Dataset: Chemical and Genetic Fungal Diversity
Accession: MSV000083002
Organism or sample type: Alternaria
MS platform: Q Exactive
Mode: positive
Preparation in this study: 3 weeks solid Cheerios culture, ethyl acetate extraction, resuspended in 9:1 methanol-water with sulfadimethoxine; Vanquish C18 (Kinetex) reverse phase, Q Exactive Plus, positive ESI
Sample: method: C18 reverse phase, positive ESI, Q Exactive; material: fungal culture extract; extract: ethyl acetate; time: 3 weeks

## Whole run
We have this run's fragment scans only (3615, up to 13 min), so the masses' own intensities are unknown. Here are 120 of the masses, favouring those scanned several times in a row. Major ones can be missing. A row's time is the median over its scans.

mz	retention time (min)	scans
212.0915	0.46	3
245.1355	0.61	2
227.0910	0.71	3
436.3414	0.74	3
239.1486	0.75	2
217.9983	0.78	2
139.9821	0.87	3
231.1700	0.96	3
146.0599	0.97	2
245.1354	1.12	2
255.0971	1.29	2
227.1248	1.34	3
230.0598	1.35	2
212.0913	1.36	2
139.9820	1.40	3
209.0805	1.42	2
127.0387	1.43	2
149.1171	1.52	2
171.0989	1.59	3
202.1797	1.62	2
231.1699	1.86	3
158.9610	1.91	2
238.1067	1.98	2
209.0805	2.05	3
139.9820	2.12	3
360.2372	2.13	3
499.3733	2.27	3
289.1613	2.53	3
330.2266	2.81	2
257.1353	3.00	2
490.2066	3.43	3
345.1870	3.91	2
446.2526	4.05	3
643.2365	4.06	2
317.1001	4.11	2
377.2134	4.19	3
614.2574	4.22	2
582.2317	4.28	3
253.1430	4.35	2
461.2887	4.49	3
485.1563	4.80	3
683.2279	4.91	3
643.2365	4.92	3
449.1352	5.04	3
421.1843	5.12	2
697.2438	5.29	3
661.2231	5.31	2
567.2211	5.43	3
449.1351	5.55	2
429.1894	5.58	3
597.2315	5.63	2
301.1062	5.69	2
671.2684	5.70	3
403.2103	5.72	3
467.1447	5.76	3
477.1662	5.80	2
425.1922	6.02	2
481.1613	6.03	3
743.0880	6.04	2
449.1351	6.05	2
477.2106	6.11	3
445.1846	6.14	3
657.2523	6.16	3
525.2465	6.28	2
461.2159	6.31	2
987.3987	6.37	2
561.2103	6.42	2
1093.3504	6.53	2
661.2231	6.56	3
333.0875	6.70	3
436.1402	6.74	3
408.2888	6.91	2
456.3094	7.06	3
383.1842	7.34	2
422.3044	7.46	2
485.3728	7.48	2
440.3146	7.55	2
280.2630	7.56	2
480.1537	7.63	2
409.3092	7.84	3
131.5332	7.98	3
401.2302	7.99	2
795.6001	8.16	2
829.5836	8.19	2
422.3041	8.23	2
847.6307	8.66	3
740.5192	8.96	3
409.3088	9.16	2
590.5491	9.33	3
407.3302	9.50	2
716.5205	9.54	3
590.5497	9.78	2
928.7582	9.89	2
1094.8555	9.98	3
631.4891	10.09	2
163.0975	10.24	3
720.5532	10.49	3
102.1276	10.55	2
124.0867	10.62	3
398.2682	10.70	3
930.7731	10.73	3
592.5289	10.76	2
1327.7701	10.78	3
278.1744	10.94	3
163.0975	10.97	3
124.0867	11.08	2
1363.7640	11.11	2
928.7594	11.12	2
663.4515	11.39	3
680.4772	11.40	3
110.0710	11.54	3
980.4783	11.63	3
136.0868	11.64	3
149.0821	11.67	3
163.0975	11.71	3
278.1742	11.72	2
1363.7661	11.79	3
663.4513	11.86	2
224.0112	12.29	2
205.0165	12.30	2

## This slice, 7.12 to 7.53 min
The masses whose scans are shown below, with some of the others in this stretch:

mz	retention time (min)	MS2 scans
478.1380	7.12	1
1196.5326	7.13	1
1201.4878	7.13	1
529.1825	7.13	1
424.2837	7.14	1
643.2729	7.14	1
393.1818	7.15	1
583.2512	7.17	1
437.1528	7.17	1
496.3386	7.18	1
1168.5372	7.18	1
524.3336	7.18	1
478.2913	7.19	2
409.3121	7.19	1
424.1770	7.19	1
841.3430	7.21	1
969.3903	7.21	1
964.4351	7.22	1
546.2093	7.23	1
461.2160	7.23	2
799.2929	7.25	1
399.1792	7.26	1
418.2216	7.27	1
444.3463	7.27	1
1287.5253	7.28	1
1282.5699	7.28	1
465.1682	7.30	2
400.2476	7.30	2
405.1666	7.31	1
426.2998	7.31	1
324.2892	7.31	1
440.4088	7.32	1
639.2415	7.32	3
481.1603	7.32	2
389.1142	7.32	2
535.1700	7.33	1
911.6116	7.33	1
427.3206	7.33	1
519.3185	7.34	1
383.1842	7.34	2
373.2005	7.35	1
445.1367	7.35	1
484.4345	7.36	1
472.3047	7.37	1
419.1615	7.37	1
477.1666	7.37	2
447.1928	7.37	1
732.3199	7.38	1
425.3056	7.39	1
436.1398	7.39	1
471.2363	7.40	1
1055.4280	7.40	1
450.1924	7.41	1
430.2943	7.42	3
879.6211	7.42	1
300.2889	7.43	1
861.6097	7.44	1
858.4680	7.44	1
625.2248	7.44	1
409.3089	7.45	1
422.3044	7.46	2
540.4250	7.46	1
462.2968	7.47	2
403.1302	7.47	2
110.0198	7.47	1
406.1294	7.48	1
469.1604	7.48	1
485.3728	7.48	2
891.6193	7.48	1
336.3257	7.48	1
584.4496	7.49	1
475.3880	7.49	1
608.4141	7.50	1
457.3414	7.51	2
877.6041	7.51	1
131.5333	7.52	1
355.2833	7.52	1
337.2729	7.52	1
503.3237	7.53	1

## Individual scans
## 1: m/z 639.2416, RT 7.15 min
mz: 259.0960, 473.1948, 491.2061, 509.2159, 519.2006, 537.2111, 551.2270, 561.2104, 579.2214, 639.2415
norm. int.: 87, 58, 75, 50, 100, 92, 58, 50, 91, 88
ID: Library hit: CC(=O)OC1(C)C(=O)C2=COC3(C=C2C(=C2C(=O)C(C)(OC(C)=O)C(=O)C4=COC5(CCCC(C)O5)CC42)C1=O)CCCC(C)O3; C34H38O12; [M+H]+. No standard was run, so an isomer is possible.
Peak assignments:
- 639.2415 C34H39O12+ precursor
- 579.2214 C32H35O10+ (loss of C2H4O2)
- 561.2104 C32H33O9+ (loss of C2H6O3)
- 551.2270 C31H35O9+ (loss of C3H4O3)
- 537.2111 C30H33O9+
- 519.2006 C30H31O8+
- 509.2159 C29H33O8+
- 491.2061 C29H31O7+
- 473.1948 C29H29O6+
- 259.0960 C15H15O4+

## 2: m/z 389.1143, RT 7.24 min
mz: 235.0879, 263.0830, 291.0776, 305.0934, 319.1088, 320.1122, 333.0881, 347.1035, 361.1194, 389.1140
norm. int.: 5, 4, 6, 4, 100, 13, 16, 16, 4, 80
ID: Reads as metal adduct ion. Estimated probability 0.74.

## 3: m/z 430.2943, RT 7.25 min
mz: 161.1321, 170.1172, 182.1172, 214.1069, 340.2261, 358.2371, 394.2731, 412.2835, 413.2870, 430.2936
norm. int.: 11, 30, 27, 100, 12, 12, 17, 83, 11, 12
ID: C26H39NO4, [M+H]+, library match (level 2). SMILES CCC(C)c1c(O)c(C(=O)C2C3C(C)CC(C)CC3C=CC2C2(C)OC2C)c(O)n1C.
Peak assignments:
- 430.2936 C26H40NO4+ precursor
- 412.2835 C26H38NO3+ (loss of H2O)
- 394.2731 C26H36NO2+ (loss of 2 H2O)
- 358.2371 C22H32NO3+ (loss of C4H8O)
- 340.2261 C22H30NO2+ (loss of C4H10O2)
- 214.1069 C10H16NO4+
- 182.1172 C10H16NO2+
- 170.1172 C9H16NO2+
- 161.1321 C12H17+

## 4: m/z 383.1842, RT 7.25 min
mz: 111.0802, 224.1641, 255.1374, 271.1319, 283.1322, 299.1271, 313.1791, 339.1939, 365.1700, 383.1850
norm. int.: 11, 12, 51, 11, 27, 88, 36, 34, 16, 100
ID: Composition C23H27O5+; not identified further. Estimated probability 0.99.
Peak assignments:
- 383.1850 C23H27O5+ precursor
- 339.1939 C22H27O3+ (loss of CO2)
- 313.1791 C20H25O3+ (loss of C3H2O2)
- 299.1271 C18H19O4+ (loss of C5H8O)
- 283.1322 C18H19O3+
- 271.1319 C17H19O3+
- 255.1374 C17H19O2+
- 111.0802 C7H11O+

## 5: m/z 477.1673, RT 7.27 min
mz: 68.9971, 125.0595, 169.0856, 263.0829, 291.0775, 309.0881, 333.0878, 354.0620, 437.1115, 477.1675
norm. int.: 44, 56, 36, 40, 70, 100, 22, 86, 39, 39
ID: Tentative formulas, best first: C23H29N2O7S+ 0.26. Small ions: 125.0595 C7H9O2+.

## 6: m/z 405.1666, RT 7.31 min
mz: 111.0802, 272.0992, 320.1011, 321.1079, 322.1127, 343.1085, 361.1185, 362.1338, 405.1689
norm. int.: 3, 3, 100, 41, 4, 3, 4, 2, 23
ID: Ion C23H26NaO5+, likely [M+Na]+ of C23H26O5; structure open. Estimated probability 0.81.
Peak assignments:
- 405.1689 C23H26NaO5+ precursor
- 321.1079 C18H18NaO4+ (loss of C5H8O)
- 320.1011 C18H17NaO4+•

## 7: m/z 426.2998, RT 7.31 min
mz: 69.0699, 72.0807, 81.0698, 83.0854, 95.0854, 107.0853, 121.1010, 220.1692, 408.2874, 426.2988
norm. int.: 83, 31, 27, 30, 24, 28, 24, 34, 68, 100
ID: Composition C27H40NO3+; not identified further. Estimated probability 0.97.
Peak assignments:
- 426.2988 C27H40NO3+ precursor
- 408.2874 C27H38NO2+ (loss of H2O)
- 220.1692 C14H22NO+
- 121.1010 C9H13+
- 107.0853 C8H11+
- 95.0854 C7H11+
- 83.0854 C6H11+
- 81.0698 C6H9+
- 72.0807 C4H10N+
- 69.0699 C5H9+

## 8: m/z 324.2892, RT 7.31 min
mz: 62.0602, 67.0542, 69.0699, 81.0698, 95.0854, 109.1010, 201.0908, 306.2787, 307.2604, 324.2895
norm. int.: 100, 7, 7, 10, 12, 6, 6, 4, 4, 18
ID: Lipid NAE 18:2 (C20H37NO2, [M+H]+); chains and positions are not fixed. Estimated probability 0.97.
Peak assignments:
- 324.2895 C20H38NO2+ precursor
- 306.2787 C20H36NO+ (loss of H2O)
- 109.1010 C8H13+
- 95.0854 C7H11+
- 81.0698 C6H9+
- 69.0699 C5H9+
- 67.0542 C5H7+
- 62.0602 C2H8NO+

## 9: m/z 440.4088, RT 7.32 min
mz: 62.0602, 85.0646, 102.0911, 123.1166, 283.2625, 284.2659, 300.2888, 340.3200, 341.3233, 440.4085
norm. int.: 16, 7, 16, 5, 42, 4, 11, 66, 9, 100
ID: Ion C27H54NO3+, likely [M+H]+ of C27H53NO3; structure open. Estimated probability 0.98.
Candidates for C27H53NO3 [M+H]+, with the chance of each:
- CCCCCCCCCCCCCCCC(=O)OCCN1C(C)(C)CC(O)CC1(C)C (in silico) 20%
- other 80%
Peak assignments:
- 440.4085 C27H54NO3+ precursor
- 340.3200 C21H42NO2+
- 300.2888 C18H38NO2+
- 283.2625 C18H35O2+
- 123.1166 C9H15+
- 102.0911 C5H12NO+
- 85.0646 C5H9O+
- 62.0602 C2H8NO+

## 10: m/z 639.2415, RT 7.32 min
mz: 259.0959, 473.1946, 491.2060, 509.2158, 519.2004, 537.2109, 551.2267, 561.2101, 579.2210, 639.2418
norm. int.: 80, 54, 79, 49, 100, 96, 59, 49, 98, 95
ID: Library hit: CC(=O)OC1(C)C(=O)C2=COC3(C=C2C(=C2C(=O)C(C)(OC(C)=O)C(=O)C4=COC5(CCCC(C)O5)CC42)C1=O)CCCC(C)O3; C34H38O12; [M+H]+.
Peak assignments:
- 639.2418 C34H39O12+ precursor
- 579.2210 C32H35O10+ (loss of C2H4O2)
- 561.2101 C32H33O9+ (loss of C2H6O3)
- 551.2267 C31H35O9+ (loss of C3H4O3)
- 537.2109 C30H33O9+
- 519.2004 C30H31O8+
- 509.2158 C29H33O8+
- 491.2060 C29H31O7+
- 473.1946 C29H29O6+
- 259.0959 C15H15O4+

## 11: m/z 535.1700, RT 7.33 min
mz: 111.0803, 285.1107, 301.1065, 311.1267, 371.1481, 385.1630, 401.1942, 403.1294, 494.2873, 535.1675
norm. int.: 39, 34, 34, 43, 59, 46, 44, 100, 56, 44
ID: Precursor loses C5H8O4 to 403.1294. Small ions: 111.0803 C7H11O+.

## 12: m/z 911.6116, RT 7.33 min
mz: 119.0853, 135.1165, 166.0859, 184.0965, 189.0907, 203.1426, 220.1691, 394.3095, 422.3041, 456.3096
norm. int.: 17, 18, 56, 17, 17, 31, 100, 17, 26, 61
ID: Ion formula probably C56H83N2O8+. Estimated probability 0.87.
Peak assignments:
- 456.3096 C28H42NO4+
- 422.3041 C28H40NO2+
- 394.3095 C27H40NO+
- 220.1691 C14H22NO+
- 203.1426 C14H19O+
- 189.0907 C12H13O2+
- 184.0965 C9H14NO3+
- 166.0859 C9H12NO2+
- 135.1165 C10H15+
- 119.0853 C9H11+

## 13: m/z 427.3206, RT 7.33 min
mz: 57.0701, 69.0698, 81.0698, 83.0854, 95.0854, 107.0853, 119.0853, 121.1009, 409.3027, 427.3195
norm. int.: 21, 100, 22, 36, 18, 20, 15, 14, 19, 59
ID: Composition C28H43O3+; not identified further. Estimated probability 1.00.
Peak assignments:
- 427.3195 C28H43O3+ precursor
- 121.1009 C9H13+
- 119.0853 C9H11+
- 107.0853 C8H11+
- 95.0854 C7H11+
- 83.0854 C6H11+
- 81.0698 C6H9+
- 69.0698 C5H9+
- 57.0701 C4H9+

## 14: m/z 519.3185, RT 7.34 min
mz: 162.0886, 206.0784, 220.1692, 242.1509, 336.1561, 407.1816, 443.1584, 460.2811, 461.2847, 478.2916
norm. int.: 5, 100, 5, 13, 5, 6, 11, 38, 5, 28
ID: Tentative formulas, best first: C25H48N2O7P+ 0.39; C30H44N2NaO4+ 0.14.

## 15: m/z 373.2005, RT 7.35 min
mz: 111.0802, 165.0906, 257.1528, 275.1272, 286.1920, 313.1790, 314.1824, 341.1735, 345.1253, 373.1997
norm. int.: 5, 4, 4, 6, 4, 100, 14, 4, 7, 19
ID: Tentative formulas, best first: C22H29O5+ 0.39. Precursor loses C2H4O2 to 313.1790. Small ions: 111.0802 C7H11O+.

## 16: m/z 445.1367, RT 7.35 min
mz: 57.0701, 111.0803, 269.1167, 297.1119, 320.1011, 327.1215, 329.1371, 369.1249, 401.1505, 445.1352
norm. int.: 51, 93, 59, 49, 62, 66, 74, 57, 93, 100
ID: Small ions: 111.0803 C7H11O+, 57.0701 C4H9+.

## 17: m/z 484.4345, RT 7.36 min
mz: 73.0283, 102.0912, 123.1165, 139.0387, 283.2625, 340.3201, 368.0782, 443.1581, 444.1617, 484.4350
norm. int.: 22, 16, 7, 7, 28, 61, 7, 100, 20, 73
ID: Ion formula probably C29H58NO4+. A better scan would help confirm this. Estimated probability 0.82.
Peak assignments:
- 484.4350 C29H58NO4+ precursor
- 340.3201 C21H42NO2+
- 283.2625 C18H35O2+
- 139.0387 C7H7O3+
- 123.1165 C9H15+
- 102.0912 C5H12NO+
- 73.0283 C3H5O2+

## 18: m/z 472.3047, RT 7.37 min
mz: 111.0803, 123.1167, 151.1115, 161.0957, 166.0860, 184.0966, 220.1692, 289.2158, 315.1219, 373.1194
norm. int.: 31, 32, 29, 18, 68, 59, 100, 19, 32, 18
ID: Composition C28H42NO5+; not identified further. Estimated probability 0.99.
Peak assignments:
- 315.1219 C18H19O5+
- 289.2158 C19H29O2+
- 220.1692 C14H22NO+
- 184.0966 C9H14NO3+
- 166.0860 C9H12NO2+
- 161.0957 C11H13O+
- 151.1115 C10H15O+
- 123.1167 C9H15+
- 111.0803 C7H11O+

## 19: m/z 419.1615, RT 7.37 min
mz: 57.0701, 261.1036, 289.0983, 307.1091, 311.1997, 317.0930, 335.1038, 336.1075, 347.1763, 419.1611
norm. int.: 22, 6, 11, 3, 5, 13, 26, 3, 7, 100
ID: Tentative formulas, best first: C22H28O6P+ 0.09. Small ions: 57.0701 C4H9+.

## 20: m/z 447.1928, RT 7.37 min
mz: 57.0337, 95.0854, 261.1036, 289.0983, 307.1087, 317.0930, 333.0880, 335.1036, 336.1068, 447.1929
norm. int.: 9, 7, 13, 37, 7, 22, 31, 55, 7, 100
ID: Tentative formulas, best first: C24H32O6P+ 0.10. Small ions: 95.0854 C7H11+, 57.0337 C3H5O+.

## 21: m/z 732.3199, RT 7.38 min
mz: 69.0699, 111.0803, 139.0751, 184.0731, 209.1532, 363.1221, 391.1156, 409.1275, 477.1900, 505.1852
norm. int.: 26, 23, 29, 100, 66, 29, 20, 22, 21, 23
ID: Small ions: 111.0803 C7H11O+, 69.0699 C5H9+.

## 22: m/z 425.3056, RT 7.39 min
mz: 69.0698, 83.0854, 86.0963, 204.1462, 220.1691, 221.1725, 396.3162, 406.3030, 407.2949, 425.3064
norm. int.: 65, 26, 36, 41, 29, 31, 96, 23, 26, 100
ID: Precursor loses H2O to 407.2949. Small ions: 86.0963 C5H12N+, 83.0854 C6H11+, 69.0698 C5H9+. Commonly read as 86.0963 (leucine or isoleucine immonium), though other structures fit.

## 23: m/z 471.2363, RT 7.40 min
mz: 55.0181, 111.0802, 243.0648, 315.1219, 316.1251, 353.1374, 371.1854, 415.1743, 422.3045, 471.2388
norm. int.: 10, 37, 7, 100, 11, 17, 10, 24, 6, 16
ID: Ion formula probably C27H35O7+. Estimated probability 0.84.
Peak assignments:
- 471.2388 C27H35O7+ precursor
- 415.1743 C23H27O7+ (loss of C4H8)
- 371.1854 C22H27O5+
- 353.1374 C21H21O5+
- 315.1219 C18H19O5+
- 243.0648 C14H11O4+
- 111.0802 C7H11O+
- 55.0181 C3H3O+

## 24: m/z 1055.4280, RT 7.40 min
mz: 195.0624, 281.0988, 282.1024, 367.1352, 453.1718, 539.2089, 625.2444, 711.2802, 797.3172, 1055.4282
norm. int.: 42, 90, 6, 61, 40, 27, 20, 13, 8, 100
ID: Ion C48H72NaO24+, likely [M+Na]+ of C48H72O24; structure open. Estimated probability 0.76. Likely class: Carboxylic acids and derivatives.
Candidates for C48H72O24 [M+Na]+, with the chance of each:
- CC1CC(=O)OC(C)CC(=O)OC(C)CC(=O)OC(C)CC(=O)OC(C)CC(=O)OC(C)CC(=O)OC(C)CC(=O)OC(C)CC(=O)OC(C)CC(=O)OC(C)CC(=O)OC(C)CC(=O)OC(C)CC(=O)O1 (in silico) 19%
- other 81%
Peak assignments:
- 1055.4282 C48H72NaO24+ precursor
- 797.3172 C36H54NaO18+
- 711.2802 C32H48NaO16+
- 625.2444 C28H42NaO14+
- 453.1718 C20H30NaO10+
- 367.1352 C16H24NaO8+
- 281.0988 C12H18NaO6+
- 195.0624 C8H12NaO4+

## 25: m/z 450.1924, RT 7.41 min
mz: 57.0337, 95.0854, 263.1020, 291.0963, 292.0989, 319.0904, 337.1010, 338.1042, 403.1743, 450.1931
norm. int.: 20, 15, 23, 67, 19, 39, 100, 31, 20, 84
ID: Small ions: 95.0854 C7H11+, 57.0337 C3H5O+.

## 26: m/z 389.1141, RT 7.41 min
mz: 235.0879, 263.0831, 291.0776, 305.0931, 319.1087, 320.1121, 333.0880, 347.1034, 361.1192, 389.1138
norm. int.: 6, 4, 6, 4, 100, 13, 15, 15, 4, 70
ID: Reads as metal adduct ion. Estimated probability 0.74.

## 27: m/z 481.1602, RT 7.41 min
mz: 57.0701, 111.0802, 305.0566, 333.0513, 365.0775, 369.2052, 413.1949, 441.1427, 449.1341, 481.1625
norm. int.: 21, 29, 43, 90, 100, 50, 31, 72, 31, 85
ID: Precursor loses CH4O to 449.1341. Small ions: 111.0802 C7H11O+, 57.0701 C4H9+.

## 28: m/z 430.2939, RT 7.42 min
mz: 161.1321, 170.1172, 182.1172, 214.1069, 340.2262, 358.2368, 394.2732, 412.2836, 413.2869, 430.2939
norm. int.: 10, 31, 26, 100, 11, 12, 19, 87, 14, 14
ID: [M+H]+ of C26H39NO4; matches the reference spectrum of C(C)(CC)c1c(O)c(C(=O)C2C3C(C)CC(C)CC3C=CC2C2(C)OC2C)c(O)n1C.
Peak assignments:
- 430.2939 C26H40NO4+ precursor
- 412.2836 C26H38NO3+ (loss of H2O)
- 394.2732 C26H36NO2+ (loss of 2 H2O)
- 358.2368 C22H32NO3+ (loss of C4H8O)
- 340.2262 C22H30NO2+ (loss of C4H10O2)
- 214.1069 C10H16NO4+
- 182.1172 C10H16NO2+
- 170.1172 C9H16NO2+
- 161.1321 C12H17+

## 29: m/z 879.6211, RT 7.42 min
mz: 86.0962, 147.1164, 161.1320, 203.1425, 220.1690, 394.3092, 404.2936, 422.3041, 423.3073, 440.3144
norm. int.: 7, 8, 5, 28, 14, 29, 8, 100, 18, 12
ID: Ion formula probably C56H83N2O6+. Another ion of the same compound would help confirm this. Estimated probability 0.79.
Peak assignments:
- 440.3144 C28H42NO3+
- 422.3041 C28H40NO2+
- 404.2936 C28H38NO+
- 394.3092 C27H40NO+
- 220.1690 C14H22NO+
- 203.1425 C14H19O+
- 161.1320 C12H17+
- 147.1164 C11H15+
- 86.0962 C5H12N+

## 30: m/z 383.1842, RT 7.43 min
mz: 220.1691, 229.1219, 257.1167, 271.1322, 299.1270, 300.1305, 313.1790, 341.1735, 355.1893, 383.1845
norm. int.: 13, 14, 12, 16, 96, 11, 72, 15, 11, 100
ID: Comes out with scan 6, and the two masses fit one molecule, C23H26O5, as [M+Na]+ there and [M+H]+ here. So this ion is probably C23H27O5+.
Peak assignments:
- 383.1845 C23H27O5+ precursor
- 355.1893 C22H27O4+ (loss of CO)
- 341.1735 C21H25O4+ (loss of C2H2O)
- 313.1790 C20H25O3+ (loss of C3H2O2)
- 299.1270 C18H19O4+ (loss of C5H8O)
- 271.1322 C17H19O3+
- 257.1167 C16H17O3+
- 229.1219 C15H17O2+

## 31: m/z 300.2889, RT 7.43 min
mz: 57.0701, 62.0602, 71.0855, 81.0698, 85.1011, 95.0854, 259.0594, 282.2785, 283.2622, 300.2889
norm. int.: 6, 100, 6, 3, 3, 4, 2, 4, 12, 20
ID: Putatively Palmitoylethanolamide (C18H37NO2, [M+H]+): CCCCCCCCCCCCCCCC(=O)NCCO In shorthand, NAE 16:0. Branching and double-bond position are not determined by this spectrum.
Peak assignments:
- 300.2889 C18H38NO2+ precursor
- 283.2622 C18H35O2+ (loss of NH3)
- 282.2785 C18H36NO+ (loss of H2O)
- 95.0854 C7H11+
- 85.1011 C6H13+
- 81.0698 C6H9+
- 71.0855 C5H11+
- 62.0602 C2H8NO+
- 57.0701 C4H9+

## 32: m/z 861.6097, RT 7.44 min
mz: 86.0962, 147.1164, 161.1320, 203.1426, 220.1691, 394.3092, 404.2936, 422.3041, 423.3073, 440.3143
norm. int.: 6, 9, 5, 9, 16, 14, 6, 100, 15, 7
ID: Ion formula probably C49H86N2O8P+. Estimated probability 0.60.
Peak assignments:
- 404.2936 C28H38NO+
- 394.3092 C27H40NO+
- 220.1691 C14H22NO+
- 203.1426 C14H19O+
- 161.1320 C12H17+
- 147.1164 C11H15+
- 86.0962 C5H12N+

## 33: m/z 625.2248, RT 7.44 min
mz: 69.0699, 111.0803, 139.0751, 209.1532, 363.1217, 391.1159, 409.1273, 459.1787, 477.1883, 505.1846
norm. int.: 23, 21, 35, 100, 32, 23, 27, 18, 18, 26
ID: Ion C33H37O12+, likely [M+H]+ of C33H36O12; structure open. Estimated probability 0.73.
Peak assignments:
- 505.1846 C29H29O8+
- 477.1883 C28H29O7+
- 459.1787 C28H27O6+
- 409.1273 C23H21O7+
- 391.1159 C23H19O6+
- 363.1217 C22H19O5+
- 209.1532 C13H21O2+
- 139.0751 C8H11O2+
- 111.0803 C7H11O+
- 69.0699 C5H9+

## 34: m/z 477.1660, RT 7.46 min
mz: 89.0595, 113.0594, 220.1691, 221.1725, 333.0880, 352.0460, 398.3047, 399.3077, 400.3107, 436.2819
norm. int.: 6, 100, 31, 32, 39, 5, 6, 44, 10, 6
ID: Small ions: 113.0594 C6H9O2+, 89.0595 C4H9O2+.

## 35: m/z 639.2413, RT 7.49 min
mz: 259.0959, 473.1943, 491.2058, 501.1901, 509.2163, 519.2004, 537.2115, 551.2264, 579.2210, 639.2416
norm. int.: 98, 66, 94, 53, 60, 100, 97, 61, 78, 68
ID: Level 2: C34H38O12 | [M+H]+ | CC(=O)OC1(C)C(=O)C2=COC3(C=C2C(=C2C(=O)C(C)(OC(C)=O)C(=O)C4=COC5(CCCC(C)O5)CC42)C1=O)CCCC(C)O3 Isomers are not excluded.
Peak assignments:
- 639.2416 C34H39O12+ precursor
- 579.2210 C32H35O10+ (loss of C2H4O2)
- 551.2264 C31H35O9+ (loss of C3H4O3)
- 537.2115 C30H33O9+
- 519.2004 C30H31O8+
- 509.2163 C29H33O8+
- 501.1901 C30H29O7+
- 491.2058 C29H31O7+
- 473.1943 C29H29O6+
- 259.0959 C15H15O4+

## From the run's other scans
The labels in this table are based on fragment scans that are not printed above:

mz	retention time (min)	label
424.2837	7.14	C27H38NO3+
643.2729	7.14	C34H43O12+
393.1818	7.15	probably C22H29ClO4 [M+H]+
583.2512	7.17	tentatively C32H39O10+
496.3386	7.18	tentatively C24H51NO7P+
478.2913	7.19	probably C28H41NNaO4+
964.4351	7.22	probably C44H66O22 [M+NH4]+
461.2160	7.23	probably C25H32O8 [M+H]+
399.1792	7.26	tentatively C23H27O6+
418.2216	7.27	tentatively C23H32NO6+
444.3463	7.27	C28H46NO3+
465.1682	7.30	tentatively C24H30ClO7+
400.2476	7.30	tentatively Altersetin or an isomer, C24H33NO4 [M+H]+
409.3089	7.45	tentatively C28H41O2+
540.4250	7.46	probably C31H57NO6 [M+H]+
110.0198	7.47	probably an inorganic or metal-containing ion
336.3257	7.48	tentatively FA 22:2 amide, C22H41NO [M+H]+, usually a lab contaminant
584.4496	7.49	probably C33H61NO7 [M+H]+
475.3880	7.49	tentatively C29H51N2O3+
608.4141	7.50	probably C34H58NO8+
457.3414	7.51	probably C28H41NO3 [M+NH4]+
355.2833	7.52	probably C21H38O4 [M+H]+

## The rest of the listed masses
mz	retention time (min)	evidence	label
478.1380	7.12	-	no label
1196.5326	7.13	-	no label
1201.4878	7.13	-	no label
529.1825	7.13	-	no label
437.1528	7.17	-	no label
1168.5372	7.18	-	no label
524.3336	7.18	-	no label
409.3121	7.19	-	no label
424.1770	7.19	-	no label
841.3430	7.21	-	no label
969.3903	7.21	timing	probably [M+Na]+ of the molecule that gives 964.4351 (C44H66O22)
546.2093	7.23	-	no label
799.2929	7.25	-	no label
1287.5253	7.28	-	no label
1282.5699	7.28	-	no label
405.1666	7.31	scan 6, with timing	probably [M+Na]+ of the molecule that gives 383.1842 (C23H26O5)
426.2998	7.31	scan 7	C27H40NO3+
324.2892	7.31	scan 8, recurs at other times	NAE 18:2, C20H37NO2 [M+H]+ (perhaps background, or a peak's tail)
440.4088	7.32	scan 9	probably C27H53NO3 [M+H]+
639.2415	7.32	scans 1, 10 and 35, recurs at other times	putatively CC(=O)OC1(C)C(=O)C2=COC3(C=C2C(=C2C(=O)C(C)(OC(C)=O)C(=O)C4=COC5(CCCC(C)O5)CC42)C1=O)CCCC(C)O3, C34H38O12 [M+H]+ (perhaps background, or a peak's tail)
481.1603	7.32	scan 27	no label
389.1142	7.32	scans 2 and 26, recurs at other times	probably a metal adduct ion (perhaps background, or a peak's tail)
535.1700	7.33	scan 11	no label
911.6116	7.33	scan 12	tentatively C56H83N2O8+
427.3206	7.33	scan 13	C28H43O3+
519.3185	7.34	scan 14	no label
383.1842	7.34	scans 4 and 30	probably C23H26O5 [M+H]+
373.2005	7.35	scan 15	no label
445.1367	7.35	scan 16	no label
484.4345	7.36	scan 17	tentatively C29H58NO4+
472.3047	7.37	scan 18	C28H42NO5+
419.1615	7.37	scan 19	no label
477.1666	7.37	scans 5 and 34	no label
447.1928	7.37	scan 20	no label
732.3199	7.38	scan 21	no label
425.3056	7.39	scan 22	no label
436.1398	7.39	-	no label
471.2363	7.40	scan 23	tentatively C27H35O7+
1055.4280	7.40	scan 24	probably C48H72O24 [M+Na]+
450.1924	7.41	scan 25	no label
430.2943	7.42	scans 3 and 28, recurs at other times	putatively CCC(C)c1c(O)c(C(=O)C2C3C(C)CC(C)CC3C=CC2C2(C)OC2C)c(O)n1C, C26H39NO4 [M+H]+ (perhaps background, or a peak's tail)
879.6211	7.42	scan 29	tentatively C56H83N2O6+
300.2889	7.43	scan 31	putatively Palmitoylethanolamide or an isomer, C18H37NO2 [M+H]+
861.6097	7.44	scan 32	tentatively C49H86N2O8P+
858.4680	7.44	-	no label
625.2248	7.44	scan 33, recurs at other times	probably C33H36O12 [M+H]+ (perhaps background, or a peak's tail)
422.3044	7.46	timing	probably [M+H-H2O]+ of the molecule that gives 457.3414 (C28H41NO3)
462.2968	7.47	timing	probably [M+Na]+ of the molecule that gives 457.3414 (C28H41NO3)
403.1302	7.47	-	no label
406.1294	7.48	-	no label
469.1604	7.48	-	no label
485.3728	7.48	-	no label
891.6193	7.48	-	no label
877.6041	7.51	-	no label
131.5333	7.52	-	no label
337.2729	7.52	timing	probably [M+H-H2O]+ of the molecule that gives 355.2833 (C21H38O4)
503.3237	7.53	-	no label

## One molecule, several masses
- At 7.22 min, 2 masses probably come from one molecule, C44H66O22: 964.4351 [M+NH4]+ and 969.3903 [M+Na]+.
- At 7.34 min, 2 masses probably come from one molecule, C23H26O5: 383.1842 [M+H]+ and 405.1666 [M+Na]+.
- At 7.51 min, 3 masses probably come from one molecule, C28H41NO3: 457.3414 [M+NH4]+, 462.2968 [M+Na]+ and 422.3044 [M+H-H2O]+.
- At 7.52 min, 2 masses probably come from one molecule, C21H38O4: 355.2833 [M+H]+ and 337.2729 [M+H-H2O]+.